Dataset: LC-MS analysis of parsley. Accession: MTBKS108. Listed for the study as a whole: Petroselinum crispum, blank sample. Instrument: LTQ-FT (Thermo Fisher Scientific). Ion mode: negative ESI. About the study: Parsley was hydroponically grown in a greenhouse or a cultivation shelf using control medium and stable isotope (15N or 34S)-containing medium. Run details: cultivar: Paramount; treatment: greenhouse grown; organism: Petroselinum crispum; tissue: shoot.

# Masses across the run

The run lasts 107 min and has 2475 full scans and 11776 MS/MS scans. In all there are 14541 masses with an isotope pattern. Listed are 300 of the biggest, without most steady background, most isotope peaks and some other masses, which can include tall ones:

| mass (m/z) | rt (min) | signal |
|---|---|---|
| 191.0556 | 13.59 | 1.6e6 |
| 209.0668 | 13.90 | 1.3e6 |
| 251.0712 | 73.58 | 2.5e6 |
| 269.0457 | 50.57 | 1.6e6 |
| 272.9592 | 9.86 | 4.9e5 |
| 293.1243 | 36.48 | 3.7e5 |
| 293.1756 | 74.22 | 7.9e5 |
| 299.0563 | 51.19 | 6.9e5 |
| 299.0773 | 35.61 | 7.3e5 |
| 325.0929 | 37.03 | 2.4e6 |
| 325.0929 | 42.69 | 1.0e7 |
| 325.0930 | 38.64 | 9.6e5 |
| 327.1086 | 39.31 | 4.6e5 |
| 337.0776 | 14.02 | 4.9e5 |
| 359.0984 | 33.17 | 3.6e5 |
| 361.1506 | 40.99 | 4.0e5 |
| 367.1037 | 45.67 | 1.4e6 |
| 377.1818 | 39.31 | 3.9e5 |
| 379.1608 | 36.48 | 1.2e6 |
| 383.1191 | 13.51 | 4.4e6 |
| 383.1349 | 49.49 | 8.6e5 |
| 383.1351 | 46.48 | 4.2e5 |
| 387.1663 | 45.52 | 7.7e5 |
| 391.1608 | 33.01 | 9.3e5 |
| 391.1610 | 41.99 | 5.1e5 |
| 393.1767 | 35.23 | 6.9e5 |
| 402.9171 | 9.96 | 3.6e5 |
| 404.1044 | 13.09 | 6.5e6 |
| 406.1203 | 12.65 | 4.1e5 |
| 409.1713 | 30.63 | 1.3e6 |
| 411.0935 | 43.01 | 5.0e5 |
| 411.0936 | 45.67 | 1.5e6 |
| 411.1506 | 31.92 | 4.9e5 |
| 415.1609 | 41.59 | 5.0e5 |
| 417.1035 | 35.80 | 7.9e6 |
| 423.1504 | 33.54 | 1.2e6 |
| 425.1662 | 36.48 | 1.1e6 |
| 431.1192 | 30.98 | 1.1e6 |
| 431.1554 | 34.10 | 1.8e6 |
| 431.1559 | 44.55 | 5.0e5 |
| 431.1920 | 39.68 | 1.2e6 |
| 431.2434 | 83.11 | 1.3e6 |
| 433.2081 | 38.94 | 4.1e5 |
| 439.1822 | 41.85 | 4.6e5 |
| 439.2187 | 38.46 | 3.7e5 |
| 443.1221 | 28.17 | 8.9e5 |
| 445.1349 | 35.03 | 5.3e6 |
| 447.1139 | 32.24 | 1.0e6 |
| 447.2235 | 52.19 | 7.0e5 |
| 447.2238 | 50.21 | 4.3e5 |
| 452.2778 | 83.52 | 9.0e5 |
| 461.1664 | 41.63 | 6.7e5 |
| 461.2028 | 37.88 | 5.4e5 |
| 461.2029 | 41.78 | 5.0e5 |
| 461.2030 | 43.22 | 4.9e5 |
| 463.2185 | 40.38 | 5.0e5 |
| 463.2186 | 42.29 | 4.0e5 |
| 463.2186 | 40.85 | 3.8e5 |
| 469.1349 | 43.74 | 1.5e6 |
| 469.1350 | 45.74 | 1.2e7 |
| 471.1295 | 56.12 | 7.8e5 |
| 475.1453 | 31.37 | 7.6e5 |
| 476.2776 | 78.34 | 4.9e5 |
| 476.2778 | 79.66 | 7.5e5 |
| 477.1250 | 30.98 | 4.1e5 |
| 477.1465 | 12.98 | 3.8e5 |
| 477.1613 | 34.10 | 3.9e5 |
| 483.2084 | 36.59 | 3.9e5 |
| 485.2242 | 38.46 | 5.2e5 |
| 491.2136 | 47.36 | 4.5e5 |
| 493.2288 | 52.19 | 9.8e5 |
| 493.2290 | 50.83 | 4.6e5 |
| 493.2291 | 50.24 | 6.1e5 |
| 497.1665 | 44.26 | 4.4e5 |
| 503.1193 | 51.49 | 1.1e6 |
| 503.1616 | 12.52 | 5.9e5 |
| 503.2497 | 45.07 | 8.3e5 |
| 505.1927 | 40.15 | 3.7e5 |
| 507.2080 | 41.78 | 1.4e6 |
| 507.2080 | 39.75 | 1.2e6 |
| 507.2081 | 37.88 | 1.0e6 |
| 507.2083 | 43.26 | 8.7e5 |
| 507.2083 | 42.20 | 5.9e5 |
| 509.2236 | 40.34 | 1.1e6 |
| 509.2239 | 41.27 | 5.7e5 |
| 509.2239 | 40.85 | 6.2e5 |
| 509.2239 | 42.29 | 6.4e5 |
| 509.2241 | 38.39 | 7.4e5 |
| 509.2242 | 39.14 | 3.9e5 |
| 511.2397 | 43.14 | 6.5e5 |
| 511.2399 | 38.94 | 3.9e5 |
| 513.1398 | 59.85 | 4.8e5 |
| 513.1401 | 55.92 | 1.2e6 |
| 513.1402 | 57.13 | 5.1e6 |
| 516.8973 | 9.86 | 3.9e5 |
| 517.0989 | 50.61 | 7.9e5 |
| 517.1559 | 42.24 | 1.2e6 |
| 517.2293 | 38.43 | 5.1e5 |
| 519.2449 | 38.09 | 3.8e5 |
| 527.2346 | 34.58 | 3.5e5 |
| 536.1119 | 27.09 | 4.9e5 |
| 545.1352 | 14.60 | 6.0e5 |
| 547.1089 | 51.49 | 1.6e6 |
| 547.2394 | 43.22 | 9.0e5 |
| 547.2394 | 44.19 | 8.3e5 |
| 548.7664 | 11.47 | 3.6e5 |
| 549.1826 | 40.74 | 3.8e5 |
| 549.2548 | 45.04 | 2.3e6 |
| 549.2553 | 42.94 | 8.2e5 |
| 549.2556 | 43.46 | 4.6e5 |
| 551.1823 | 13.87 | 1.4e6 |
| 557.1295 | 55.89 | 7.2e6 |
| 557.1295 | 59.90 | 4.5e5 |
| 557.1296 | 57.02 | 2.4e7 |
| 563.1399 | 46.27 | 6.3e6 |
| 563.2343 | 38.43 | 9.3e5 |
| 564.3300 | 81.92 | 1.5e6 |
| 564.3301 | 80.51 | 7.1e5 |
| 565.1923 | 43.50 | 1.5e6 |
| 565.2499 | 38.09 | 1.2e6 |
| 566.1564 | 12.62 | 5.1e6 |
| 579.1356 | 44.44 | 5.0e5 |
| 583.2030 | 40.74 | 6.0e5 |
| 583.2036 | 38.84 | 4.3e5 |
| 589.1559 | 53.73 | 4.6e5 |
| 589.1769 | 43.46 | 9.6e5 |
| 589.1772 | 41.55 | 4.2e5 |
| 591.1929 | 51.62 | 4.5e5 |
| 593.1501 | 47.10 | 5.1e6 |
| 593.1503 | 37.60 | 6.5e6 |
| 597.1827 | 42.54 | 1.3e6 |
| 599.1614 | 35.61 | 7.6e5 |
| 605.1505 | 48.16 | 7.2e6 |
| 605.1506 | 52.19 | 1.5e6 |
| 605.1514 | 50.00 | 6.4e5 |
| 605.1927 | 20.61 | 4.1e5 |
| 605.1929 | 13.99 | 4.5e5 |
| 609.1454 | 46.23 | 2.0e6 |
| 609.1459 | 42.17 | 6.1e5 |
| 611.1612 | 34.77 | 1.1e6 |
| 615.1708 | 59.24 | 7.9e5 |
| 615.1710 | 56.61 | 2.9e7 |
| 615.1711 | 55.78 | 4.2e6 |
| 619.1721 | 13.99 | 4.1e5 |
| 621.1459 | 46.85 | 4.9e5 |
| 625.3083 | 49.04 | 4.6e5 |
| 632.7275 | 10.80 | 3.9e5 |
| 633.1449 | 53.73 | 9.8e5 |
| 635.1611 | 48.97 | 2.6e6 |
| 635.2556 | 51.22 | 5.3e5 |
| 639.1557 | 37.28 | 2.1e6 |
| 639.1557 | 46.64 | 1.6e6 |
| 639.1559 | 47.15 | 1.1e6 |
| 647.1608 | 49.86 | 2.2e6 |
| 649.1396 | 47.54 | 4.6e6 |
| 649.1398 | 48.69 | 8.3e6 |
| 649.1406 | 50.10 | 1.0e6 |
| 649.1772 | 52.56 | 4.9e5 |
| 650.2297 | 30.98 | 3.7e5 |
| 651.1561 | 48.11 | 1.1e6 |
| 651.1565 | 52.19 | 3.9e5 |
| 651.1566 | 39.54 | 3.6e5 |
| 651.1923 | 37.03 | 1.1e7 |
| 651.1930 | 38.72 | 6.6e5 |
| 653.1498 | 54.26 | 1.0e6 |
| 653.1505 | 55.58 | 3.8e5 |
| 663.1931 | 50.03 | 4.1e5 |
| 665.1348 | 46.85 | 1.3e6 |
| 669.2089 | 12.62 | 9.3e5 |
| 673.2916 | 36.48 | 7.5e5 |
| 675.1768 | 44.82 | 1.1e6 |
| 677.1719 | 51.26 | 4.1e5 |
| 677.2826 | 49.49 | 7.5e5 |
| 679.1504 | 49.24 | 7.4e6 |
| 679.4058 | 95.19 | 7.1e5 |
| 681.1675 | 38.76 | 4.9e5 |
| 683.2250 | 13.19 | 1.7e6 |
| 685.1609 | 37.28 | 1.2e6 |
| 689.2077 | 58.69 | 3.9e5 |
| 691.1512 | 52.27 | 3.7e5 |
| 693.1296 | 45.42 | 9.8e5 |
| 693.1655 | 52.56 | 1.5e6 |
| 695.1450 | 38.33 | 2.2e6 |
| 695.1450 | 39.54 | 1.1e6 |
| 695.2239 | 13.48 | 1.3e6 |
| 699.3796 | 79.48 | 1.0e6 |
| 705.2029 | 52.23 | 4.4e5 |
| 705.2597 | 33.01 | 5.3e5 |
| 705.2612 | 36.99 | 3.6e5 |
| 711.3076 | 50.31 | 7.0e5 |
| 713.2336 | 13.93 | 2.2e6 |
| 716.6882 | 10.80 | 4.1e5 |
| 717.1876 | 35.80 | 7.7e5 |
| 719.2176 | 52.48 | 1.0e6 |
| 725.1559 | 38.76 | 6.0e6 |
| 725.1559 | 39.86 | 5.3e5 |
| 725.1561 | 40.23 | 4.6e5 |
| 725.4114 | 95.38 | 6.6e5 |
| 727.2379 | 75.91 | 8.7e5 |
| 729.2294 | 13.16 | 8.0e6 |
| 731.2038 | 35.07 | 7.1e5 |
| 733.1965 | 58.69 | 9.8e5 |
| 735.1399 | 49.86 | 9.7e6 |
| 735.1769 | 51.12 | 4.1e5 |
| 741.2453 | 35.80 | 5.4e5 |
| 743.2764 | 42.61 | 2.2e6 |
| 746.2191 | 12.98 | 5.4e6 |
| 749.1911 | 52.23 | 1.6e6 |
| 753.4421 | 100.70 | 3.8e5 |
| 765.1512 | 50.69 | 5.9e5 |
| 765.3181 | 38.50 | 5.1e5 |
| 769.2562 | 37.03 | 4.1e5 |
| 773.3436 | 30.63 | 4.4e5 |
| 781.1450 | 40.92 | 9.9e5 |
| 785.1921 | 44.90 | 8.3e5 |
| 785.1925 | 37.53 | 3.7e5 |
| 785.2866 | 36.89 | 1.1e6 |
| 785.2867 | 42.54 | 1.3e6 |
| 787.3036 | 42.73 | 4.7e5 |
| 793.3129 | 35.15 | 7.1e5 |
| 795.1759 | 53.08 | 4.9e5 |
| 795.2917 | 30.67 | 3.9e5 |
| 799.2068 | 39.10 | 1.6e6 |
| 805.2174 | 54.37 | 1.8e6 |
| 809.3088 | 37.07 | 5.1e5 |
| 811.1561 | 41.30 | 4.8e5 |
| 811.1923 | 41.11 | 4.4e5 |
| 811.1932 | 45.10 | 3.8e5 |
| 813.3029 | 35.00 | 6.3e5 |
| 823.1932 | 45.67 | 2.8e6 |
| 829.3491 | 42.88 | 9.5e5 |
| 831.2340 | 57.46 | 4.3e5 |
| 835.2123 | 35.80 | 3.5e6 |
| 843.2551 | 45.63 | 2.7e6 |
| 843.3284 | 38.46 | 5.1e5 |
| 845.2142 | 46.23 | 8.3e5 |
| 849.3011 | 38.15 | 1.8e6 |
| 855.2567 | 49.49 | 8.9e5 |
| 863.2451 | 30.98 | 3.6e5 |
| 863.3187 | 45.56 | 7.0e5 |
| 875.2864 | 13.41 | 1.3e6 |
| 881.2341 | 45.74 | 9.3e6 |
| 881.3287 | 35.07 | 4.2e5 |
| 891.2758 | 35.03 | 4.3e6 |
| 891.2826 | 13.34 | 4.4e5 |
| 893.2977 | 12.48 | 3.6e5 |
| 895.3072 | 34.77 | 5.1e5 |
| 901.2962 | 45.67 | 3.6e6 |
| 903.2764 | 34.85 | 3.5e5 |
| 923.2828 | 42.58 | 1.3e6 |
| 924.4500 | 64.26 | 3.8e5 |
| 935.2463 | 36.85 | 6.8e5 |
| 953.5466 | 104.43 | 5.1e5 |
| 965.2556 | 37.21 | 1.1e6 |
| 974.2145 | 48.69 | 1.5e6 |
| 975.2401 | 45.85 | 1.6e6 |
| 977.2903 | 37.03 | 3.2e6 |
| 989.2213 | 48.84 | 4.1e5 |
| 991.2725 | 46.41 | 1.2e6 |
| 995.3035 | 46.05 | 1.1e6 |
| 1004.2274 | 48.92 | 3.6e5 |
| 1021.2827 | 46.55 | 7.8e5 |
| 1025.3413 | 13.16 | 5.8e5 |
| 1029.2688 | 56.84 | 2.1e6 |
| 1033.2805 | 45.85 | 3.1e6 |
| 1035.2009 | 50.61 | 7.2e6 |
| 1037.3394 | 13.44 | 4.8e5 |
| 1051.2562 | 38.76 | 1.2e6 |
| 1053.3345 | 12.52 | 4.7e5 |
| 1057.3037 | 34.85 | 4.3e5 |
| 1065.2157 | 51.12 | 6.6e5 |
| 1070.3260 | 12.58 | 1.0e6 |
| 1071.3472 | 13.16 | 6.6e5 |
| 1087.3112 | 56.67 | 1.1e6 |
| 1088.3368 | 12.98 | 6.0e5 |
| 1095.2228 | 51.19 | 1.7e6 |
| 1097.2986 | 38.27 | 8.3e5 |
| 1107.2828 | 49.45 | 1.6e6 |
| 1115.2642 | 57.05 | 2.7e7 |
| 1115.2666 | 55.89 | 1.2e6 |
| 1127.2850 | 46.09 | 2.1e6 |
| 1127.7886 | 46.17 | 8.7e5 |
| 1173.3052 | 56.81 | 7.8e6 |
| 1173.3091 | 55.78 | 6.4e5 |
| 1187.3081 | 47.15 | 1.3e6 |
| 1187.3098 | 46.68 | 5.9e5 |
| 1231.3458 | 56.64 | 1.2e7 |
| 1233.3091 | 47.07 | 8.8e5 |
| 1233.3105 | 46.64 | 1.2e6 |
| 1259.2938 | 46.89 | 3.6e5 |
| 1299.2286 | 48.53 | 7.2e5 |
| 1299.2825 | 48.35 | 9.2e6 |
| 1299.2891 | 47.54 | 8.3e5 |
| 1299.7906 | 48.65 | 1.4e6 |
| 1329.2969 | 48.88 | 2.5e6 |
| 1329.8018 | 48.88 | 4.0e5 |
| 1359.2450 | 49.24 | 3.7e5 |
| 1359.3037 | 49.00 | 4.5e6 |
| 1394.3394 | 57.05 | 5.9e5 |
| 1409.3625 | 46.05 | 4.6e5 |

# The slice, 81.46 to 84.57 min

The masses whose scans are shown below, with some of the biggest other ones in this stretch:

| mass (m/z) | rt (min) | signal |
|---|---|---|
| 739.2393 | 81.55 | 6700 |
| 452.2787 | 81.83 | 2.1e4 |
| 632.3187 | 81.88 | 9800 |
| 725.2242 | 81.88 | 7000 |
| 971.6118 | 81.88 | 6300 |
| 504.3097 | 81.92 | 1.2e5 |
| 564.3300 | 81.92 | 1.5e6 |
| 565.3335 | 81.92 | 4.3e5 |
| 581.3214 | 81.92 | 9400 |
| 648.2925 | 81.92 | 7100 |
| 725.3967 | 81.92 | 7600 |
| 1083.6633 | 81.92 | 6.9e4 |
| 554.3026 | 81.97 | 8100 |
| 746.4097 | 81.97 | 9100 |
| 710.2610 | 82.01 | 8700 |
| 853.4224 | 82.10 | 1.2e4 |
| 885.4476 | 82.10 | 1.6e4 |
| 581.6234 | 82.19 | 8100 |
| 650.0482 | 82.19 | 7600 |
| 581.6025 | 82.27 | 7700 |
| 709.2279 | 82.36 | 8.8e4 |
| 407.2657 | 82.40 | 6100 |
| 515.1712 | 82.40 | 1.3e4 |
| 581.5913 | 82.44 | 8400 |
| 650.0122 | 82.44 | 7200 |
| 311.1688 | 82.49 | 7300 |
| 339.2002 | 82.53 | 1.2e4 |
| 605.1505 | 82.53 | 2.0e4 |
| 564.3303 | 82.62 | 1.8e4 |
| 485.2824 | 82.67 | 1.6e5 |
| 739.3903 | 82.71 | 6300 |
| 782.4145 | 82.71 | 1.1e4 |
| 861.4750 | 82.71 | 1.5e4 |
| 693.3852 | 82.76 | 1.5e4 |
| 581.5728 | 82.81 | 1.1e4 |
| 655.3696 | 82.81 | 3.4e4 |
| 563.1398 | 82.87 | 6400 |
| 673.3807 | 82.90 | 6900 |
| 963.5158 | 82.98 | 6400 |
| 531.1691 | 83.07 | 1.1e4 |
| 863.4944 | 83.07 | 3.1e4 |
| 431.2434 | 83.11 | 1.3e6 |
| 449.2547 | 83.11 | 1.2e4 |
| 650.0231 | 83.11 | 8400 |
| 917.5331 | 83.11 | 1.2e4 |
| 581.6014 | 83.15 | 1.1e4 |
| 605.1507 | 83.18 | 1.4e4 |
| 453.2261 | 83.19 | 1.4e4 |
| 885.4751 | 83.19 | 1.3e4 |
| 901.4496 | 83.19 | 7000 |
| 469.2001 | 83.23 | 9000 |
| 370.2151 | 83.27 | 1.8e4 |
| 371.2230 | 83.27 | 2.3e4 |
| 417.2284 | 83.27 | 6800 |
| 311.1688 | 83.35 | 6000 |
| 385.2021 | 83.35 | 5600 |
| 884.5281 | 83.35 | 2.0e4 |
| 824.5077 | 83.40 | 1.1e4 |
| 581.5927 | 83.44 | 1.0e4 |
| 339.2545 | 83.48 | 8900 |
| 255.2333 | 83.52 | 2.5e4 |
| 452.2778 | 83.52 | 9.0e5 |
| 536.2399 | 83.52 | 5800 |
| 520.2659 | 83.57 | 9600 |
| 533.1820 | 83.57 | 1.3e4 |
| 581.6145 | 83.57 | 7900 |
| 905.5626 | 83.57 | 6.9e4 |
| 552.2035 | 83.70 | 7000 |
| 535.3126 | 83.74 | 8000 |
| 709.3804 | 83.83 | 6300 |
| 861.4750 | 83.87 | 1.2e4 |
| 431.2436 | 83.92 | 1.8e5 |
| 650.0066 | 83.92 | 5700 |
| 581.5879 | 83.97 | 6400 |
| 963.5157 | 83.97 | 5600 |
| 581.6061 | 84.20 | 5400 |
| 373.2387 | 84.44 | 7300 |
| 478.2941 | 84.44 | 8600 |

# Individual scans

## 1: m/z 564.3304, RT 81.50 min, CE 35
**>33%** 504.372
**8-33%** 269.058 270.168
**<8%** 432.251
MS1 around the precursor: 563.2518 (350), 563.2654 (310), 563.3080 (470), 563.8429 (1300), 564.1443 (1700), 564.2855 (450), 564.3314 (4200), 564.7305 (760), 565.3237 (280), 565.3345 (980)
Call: Best ion formula, uncertain: C27H51NO9P-. A better scan would help confirm this. Some main peaks are unassigned, so the spectrum may be mixed. The spectrum may be mixed.

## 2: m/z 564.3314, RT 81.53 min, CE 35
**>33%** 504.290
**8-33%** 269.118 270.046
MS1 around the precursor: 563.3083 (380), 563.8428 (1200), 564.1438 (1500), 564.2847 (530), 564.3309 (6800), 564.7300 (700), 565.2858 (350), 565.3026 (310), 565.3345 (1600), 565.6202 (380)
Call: Best ion formula, uncertain: C27H51NO9P-. A better scan would help confirm this.

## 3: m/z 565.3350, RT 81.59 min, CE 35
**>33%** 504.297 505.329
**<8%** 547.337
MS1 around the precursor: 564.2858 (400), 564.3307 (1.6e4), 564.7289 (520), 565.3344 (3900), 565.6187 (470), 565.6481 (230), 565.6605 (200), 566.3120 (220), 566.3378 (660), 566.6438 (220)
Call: Best ion formula, uncertain: C27H51NO9P-. The selected precursor is its M+1 isotope peak.

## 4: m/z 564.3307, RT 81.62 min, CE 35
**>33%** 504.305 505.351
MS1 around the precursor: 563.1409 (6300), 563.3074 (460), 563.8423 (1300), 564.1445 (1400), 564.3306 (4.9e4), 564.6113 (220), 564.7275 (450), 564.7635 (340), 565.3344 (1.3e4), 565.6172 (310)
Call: Best ion formula, uncertain: C27H51NO9P-.

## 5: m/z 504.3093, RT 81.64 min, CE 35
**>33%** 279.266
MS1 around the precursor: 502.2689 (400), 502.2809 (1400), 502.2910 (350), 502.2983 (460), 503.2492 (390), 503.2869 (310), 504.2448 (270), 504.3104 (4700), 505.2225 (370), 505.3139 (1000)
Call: Best ion formula, uncertain: C25H47NO7P-. This ion alone may not settle the call.

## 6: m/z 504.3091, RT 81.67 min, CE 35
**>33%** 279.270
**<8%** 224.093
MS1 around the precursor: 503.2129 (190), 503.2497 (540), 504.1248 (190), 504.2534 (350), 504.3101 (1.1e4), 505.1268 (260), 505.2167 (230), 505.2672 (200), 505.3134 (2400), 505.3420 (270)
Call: Best ion formula, uncertain: C25H47NO7P-. This ion alone may not settle the call.
Annotated peaks: 279.270 C19H35O-

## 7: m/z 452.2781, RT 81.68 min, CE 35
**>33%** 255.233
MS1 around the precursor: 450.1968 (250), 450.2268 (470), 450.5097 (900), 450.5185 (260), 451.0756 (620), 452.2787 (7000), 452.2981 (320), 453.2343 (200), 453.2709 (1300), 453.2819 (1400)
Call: Likely the lipid LPE 16:0 (C21H44NO7P, [M-H]-).
Annotated peaks: 255.233 C16H31O2- (loss of C5H12NO5P)

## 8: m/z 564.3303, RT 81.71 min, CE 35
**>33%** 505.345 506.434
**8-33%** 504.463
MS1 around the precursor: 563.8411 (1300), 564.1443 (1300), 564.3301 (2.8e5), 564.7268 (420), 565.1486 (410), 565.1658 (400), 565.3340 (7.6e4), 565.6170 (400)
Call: Best ion formula, uncertain: C27H51NO9P-. A better scan would help confirm this. Some main peaks are unassigned, so the spectrum may be mixed.

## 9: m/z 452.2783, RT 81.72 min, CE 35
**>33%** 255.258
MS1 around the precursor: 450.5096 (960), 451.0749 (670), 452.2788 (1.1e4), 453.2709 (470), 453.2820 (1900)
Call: Best ion formula, uncertain: C21H43NO7P-. A better scan would help confirm this.

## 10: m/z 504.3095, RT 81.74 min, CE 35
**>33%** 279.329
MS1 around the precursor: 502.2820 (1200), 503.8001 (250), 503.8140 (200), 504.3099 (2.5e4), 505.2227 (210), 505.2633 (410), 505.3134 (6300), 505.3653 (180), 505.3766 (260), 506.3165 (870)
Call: Best ion formula, uncertain: C25H47NO7P-. This ion alone may not settle the call.

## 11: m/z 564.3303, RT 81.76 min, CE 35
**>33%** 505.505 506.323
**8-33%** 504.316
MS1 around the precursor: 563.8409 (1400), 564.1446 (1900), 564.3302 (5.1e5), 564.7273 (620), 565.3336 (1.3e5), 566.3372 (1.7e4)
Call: Best ion formula, uncertain: C27H51NO9P-.
Annotated peaks: 506.323 C25H49NO7P- (loss of C2H2O2)

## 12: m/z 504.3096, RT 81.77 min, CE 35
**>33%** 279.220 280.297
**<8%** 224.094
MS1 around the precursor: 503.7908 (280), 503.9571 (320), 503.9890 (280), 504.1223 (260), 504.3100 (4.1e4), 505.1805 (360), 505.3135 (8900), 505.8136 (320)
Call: Best ion formula, uncertain: C25H47NO7P-. This ion alone may not settle the call.

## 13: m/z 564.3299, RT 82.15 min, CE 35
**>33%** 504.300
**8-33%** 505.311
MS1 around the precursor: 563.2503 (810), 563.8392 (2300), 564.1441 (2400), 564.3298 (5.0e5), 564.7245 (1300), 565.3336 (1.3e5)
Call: The ion is C27H51NO9P-. A better scan would help confirm this. Some main peaks are unassigned, so the spectrum may be mixed.

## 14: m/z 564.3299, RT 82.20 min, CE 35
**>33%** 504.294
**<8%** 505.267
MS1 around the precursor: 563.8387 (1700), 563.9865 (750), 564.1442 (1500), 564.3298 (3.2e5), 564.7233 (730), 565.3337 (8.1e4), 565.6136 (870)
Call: Best ion formula, uncertain: C27H51NO9P-. A better scan would help confirm this. Some main peaks are unassigned, so the spectrum may be mixed.

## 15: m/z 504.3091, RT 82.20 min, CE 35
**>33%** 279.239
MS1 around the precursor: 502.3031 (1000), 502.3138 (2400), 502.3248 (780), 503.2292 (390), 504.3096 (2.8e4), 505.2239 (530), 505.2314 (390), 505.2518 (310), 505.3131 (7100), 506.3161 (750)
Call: Best ion formula, uncertain: C25H47NO7P-. This ion alone may not settle the call.

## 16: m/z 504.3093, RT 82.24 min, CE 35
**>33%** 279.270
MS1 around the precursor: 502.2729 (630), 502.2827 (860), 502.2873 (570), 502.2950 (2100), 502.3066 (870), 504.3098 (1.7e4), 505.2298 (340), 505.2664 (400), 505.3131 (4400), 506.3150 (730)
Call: Best ion formula, uncertain: C25H47NO7P-. This ion alone may not settle the call.
Annotated peaks: 279.270 C19H35O-

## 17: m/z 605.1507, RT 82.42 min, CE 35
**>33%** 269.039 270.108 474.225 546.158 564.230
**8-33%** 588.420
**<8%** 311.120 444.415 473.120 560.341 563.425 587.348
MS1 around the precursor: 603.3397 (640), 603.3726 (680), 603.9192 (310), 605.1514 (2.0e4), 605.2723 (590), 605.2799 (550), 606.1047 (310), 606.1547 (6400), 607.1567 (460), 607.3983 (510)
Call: Best ion formula, uncertain: C28H29O15-. Some main peaks are unassigned, so the spectrum may be mixed.

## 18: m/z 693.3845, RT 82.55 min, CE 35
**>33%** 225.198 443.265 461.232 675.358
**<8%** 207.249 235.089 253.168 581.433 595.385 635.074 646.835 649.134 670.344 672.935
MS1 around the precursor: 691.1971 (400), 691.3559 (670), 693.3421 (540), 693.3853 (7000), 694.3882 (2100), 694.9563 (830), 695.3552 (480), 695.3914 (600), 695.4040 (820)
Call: Best ion formula, uncertain: C37H57O12-. A better scan would help confirm this. Some main peaks are unassigned, so the spectrum may be mixed.

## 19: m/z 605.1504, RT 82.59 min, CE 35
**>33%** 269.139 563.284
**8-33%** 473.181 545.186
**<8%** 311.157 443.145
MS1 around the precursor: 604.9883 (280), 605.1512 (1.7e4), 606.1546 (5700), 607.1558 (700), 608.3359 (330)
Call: Best ion formula, uncertain: C28H29O15-. A better scan would help confirm this.
Ranked candidates for C28H30O15 [M-H]-: 6''-Acetylapiin, CC(=O)OCC1OC(Oc2cc(O)c3c(=O)cc(-c4ccc(O)cc4)oc3c2)C(OC2OCC(O)(CO)C2O)C(O)C1O: 0.10; not listed: 0.90
Annotated peaks: 473.181 C25H29O9- (loss of C3O6); 269.139 C14H21O5-

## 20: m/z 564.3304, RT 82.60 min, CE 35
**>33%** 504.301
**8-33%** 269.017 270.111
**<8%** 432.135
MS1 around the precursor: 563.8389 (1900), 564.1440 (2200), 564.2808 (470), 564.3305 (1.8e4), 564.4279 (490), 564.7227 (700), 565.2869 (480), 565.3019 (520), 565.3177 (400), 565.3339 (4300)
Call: Best ion formula, uncertain: C27H51NO9P-. Some main peaks are unassigned, so the spectrum may be mixed.

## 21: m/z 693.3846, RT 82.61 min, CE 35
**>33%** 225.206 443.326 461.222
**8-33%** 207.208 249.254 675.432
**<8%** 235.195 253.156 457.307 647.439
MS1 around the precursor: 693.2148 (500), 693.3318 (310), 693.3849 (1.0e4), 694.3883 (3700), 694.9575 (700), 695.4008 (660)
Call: Best ion formula, uncertain: C37H57O12-. A better scan would help confirm this.

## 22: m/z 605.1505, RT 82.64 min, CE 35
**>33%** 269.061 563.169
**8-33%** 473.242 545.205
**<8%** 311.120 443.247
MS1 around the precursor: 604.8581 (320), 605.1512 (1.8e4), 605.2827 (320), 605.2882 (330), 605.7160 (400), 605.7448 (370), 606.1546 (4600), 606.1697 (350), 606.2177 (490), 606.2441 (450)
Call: Best ion formula, uncertain: C28H29O15-. A better scan would help confirm this. Some main peaks are unassigned, so the spectrum may be mixed.

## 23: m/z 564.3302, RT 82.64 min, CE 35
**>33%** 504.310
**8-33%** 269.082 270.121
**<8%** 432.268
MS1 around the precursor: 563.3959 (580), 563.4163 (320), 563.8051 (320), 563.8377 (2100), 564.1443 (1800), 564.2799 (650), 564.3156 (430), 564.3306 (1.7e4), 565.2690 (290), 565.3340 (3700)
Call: Best ion formula, uncertain: C27H51NO9P-.
Annotated peaks: 504.310 C25H47NO7P- (loss of C2H4O2); 269.082 C16H13O4-

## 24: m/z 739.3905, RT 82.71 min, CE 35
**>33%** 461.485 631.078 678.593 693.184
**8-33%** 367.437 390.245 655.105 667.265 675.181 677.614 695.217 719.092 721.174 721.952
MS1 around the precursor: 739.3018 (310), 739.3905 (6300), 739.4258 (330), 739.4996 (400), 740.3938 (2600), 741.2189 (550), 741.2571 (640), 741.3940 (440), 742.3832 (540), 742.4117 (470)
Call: Best ion formula, uncertain: C38H59O14-. This ion alone may not settle the call. Some main peaks are unassigned, so the spectrum may be mixed.

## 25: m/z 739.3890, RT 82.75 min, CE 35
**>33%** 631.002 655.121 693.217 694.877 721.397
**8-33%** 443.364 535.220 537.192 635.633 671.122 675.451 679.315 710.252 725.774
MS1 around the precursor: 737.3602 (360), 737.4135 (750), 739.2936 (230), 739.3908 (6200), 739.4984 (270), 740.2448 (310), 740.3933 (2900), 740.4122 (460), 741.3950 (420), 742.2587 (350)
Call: Best ion formula, uncertain: C38H59O14-. This ion alone may not settle the call. Some main peaks are unassigned, so the spectrum may be mixed.

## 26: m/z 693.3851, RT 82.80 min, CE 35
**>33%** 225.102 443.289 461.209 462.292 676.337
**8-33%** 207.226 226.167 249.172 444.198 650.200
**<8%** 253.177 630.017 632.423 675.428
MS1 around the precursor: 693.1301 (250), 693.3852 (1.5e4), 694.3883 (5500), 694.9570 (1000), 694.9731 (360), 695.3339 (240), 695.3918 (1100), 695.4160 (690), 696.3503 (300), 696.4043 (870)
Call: Best ion formula, uncertain: C37H57O12-. A better scan would help confirm this. Some main peaks are unassigned, so the spectrum may be mixed.

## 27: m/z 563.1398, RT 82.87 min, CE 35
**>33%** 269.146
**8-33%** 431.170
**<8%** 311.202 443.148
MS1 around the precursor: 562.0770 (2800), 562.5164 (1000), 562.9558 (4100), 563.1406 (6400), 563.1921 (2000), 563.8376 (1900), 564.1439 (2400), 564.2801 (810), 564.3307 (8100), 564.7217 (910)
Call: Formula candidates: C18H33N2O14P2- 0.08. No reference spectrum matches. The spectrum may be mixed.

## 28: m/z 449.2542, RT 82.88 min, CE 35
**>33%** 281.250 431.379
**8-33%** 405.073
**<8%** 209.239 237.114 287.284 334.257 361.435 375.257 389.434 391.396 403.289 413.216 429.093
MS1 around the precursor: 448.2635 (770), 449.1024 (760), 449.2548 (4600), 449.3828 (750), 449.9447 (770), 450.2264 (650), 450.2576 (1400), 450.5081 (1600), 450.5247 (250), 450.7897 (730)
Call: Best ion formula, uncertain: C25H37O7-. Some main peaks are unassigned, so the spectrum may be mixed.

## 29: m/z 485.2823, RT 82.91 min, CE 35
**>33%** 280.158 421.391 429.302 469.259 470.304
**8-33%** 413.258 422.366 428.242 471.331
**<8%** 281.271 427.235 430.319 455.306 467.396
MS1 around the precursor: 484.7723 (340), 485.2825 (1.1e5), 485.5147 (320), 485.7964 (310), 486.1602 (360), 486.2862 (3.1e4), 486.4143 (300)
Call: Best ion formula, uncertain: C29H42O4P-. Some main peaks are unassigned, so the spectrum may be mixed.

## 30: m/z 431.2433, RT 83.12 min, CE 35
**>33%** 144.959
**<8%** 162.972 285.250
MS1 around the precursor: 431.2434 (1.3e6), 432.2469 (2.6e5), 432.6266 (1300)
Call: Best ion formula, uncertain: C25H35O6-. A better scan would help confirm this. Some main peaks are unassigned, so the spectrum may be mixed.

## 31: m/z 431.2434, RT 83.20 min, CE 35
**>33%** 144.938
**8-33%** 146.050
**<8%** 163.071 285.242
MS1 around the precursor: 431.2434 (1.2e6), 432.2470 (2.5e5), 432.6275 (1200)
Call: Best ion formula, uncertain: C25H35O6-. A better scan would help confirm this. Some main peaks are unassigned, so the spectrum may be mixed.

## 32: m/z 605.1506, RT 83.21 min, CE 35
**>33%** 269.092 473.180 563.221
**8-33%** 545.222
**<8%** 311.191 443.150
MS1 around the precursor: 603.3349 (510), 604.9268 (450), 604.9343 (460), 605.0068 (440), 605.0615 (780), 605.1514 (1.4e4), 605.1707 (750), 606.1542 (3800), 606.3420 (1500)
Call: Best ion formula, uncertain: C28H29O15-. A better scan would help confirm this. Some main peaks are unassigned, so the spectrum may be mixed.

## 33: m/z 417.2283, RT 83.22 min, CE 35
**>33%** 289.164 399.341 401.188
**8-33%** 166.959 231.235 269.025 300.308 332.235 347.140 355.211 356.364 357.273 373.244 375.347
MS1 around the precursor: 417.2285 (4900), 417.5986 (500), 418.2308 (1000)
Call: Best ion formula, uncertain: C24H33O6-. This ion alone may not settle the call. Some main peaks are unassigned, so the spectrum may be mixed.

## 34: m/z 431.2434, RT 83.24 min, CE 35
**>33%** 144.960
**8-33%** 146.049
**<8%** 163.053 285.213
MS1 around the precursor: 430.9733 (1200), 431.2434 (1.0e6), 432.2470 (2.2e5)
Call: Best ion formula, uncertain: C25H35O6-. A better scan would help confirm this. Some main peaks are unassigned, so the spectrum may be mixed.

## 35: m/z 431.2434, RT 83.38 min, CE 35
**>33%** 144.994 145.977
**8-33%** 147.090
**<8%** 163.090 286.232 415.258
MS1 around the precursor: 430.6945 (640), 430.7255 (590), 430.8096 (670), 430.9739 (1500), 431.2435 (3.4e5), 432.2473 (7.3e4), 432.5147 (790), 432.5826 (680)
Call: Best ion formula, uncertain: C25H35O6-. A better scan would help confirm this. Some main peaks are unassigned, so the spectrum may be mixed.

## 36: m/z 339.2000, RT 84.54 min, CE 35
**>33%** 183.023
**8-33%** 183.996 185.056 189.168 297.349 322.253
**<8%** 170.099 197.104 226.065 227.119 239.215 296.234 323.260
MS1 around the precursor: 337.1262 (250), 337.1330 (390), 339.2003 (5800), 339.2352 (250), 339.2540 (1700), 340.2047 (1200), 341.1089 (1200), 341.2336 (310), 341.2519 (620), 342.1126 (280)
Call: Formula candidates: C19H31O3S- 0.09. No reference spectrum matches.

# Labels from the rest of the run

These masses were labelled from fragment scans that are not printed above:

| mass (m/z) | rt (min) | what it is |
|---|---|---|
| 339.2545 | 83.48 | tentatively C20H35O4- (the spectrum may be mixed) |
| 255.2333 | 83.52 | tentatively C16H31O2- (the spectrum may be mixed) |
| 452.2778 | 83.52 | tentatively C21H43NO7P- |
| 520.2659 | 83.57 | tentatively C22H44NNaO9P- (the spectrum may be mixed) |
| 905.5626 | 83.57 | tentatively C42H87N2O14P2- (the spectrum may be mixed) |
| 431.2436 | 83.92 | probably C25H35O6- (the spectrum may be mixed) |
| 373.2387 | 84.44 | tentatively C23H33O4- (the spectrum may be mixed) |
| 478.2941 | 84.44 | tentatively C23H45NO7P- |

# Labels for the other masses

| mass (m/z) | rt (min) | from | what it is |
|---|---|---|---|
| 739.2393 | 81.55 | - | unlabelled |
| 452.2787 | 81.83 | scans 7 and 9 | likely LPE 16:0, C21H44NO7P [M-H]- |
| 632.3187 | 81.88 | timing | probably [M+HCOO+HCOONa]- of the molecule that gives 564.3300 (tentatively C26H50NO7P) |
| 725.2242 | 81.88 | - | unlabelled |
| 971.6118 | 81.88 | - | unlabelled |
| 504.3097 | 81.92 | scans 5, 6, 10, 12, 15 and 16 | tentatively C25H47NO7P- |
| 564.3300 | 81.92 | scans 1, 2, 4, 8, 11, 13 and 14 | tentatively C27H51NO9P- (the spectrum may be mixed), which with 554.3026, 581.3214 and 632.3187 fits [M+HCOO]- of C26H50NO7P |
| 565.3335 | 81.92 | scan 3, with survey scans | probably an isotope peak of 564.3300 |
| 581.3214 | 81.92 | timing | probably [M+NO3]- of the molecule that gives 564.3300 (tentatively C26H50NO7P) |
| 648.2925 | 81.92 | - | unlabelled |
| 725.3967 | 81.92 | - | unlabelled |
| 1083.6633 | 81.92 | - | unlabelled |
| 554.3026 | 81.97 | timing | probably [M+Cl]- of the molecule that gives 564.3300 (tentatively C26H50NO7P) |
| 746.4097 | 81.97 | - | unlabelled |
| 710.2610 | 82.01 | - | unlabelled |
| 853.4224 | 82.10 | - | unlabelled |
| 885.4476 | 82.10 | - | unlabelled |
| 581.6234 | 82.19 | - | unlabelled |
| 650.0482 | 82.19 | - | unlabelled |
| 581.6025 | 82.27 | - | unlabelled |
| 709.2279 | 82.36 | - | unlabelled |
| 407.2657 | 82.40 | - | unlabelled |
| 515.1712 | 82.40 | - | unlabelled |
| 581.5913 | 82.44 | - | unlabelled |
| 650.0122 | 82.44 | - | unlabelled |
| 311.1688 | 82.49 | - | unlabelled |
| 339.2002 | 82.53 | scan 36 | unlabelled |
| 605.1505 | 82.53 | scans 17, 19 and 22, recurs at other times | tentatively C28H29O15- (the spectrum may be mixed) (perhaps background, or a peak's tail) |
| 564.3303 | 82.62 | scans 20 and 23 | tentatively C27H51NO9P- (the spectrum may be mixed) |
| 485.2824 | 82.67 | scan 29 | tentatively C29H42O4P- (the spectrum may be mixed) |
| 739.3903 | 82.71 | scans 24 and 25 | tentatively C38H59O14- (the spectrum may be mixed) |
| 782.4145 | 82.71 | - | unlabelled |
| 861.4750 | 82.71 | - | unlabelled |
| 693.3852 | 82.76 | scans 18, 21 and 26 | tentatively C37H57O12- (the spectrum may be mixed) |
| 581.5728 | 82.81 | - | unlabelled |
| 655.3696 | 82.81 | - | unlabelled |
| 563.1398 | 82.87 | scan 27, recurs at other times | unlabelled (perhaps background, or a peak's tail) |
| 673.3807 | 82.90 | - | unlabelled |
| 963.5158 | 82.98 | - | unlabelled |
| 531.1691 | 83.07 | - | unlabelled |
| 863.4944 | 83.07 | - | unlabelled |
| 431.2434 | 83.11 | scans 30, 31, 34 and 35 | tentatively C25H35O6- (the spectrum may be mixed) |
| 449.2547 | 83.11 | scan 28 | tentatively C25H37O7- (the spectrum may be mixed) |
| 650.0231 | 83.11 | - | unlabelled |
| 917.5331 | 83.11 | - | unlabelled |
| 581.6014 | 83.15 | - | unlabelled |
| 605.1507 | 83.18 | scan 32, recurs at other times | tentatively C28H29O15- (the spectrum may be mixed) (perhaps background, or a peak's tail) |
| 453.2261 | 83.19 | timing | probably [M-H+CH3COONa]- of the molecule that gives 417.2284 (tentatively C23H32O4) |
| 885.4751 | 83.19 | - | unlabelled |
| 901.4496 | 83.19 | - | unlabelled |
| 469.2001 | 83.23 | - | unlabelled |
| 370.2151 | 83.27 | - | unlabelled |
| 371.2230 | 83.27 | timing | probably [M-H]- of the molecule that gives 417.2284 (tentatively C23H32O4) |
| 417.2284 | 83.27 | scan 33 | tentatively C24H33O6- (the spectrum may be mixed), which with 371.2230 and 453.2261 fits [M+HCOO]- of C23H32O4 |
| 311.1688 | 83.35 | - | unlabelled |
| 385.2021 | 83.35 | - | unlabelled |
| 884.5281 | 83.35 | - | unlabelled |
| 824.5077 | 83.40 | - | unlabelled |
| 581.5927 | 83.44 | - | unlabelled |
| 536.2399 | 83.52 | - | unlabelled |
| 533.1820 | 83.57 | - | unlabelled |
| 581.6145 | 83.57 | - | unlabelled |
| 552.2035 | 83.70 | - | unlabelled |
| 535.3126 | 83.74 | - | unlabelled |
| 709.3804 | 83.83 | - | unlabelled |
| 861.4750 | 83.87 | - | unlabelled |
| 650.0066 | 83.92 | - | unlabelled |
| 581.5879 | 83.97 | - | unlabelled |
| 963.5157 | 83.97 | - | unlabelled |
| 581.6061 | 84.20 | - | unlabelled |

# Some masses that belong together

- At 81.92 min, 4 masses probably come from one molecule, C26H50NO7P: 564.3300 [M+HCOO]-, 554.3026 [M+Cl]-, 581.3214 [M+NO3]- and 632.3187 [M+HCOO+HCOONa]-.
- At 83.27 min, 3 masses probably come from one molecule, C23H32O4: 417.2284 [M+HCOO]-, 371.2230 [M-H]- and 453.2261 [M-H+CH3COONa]-.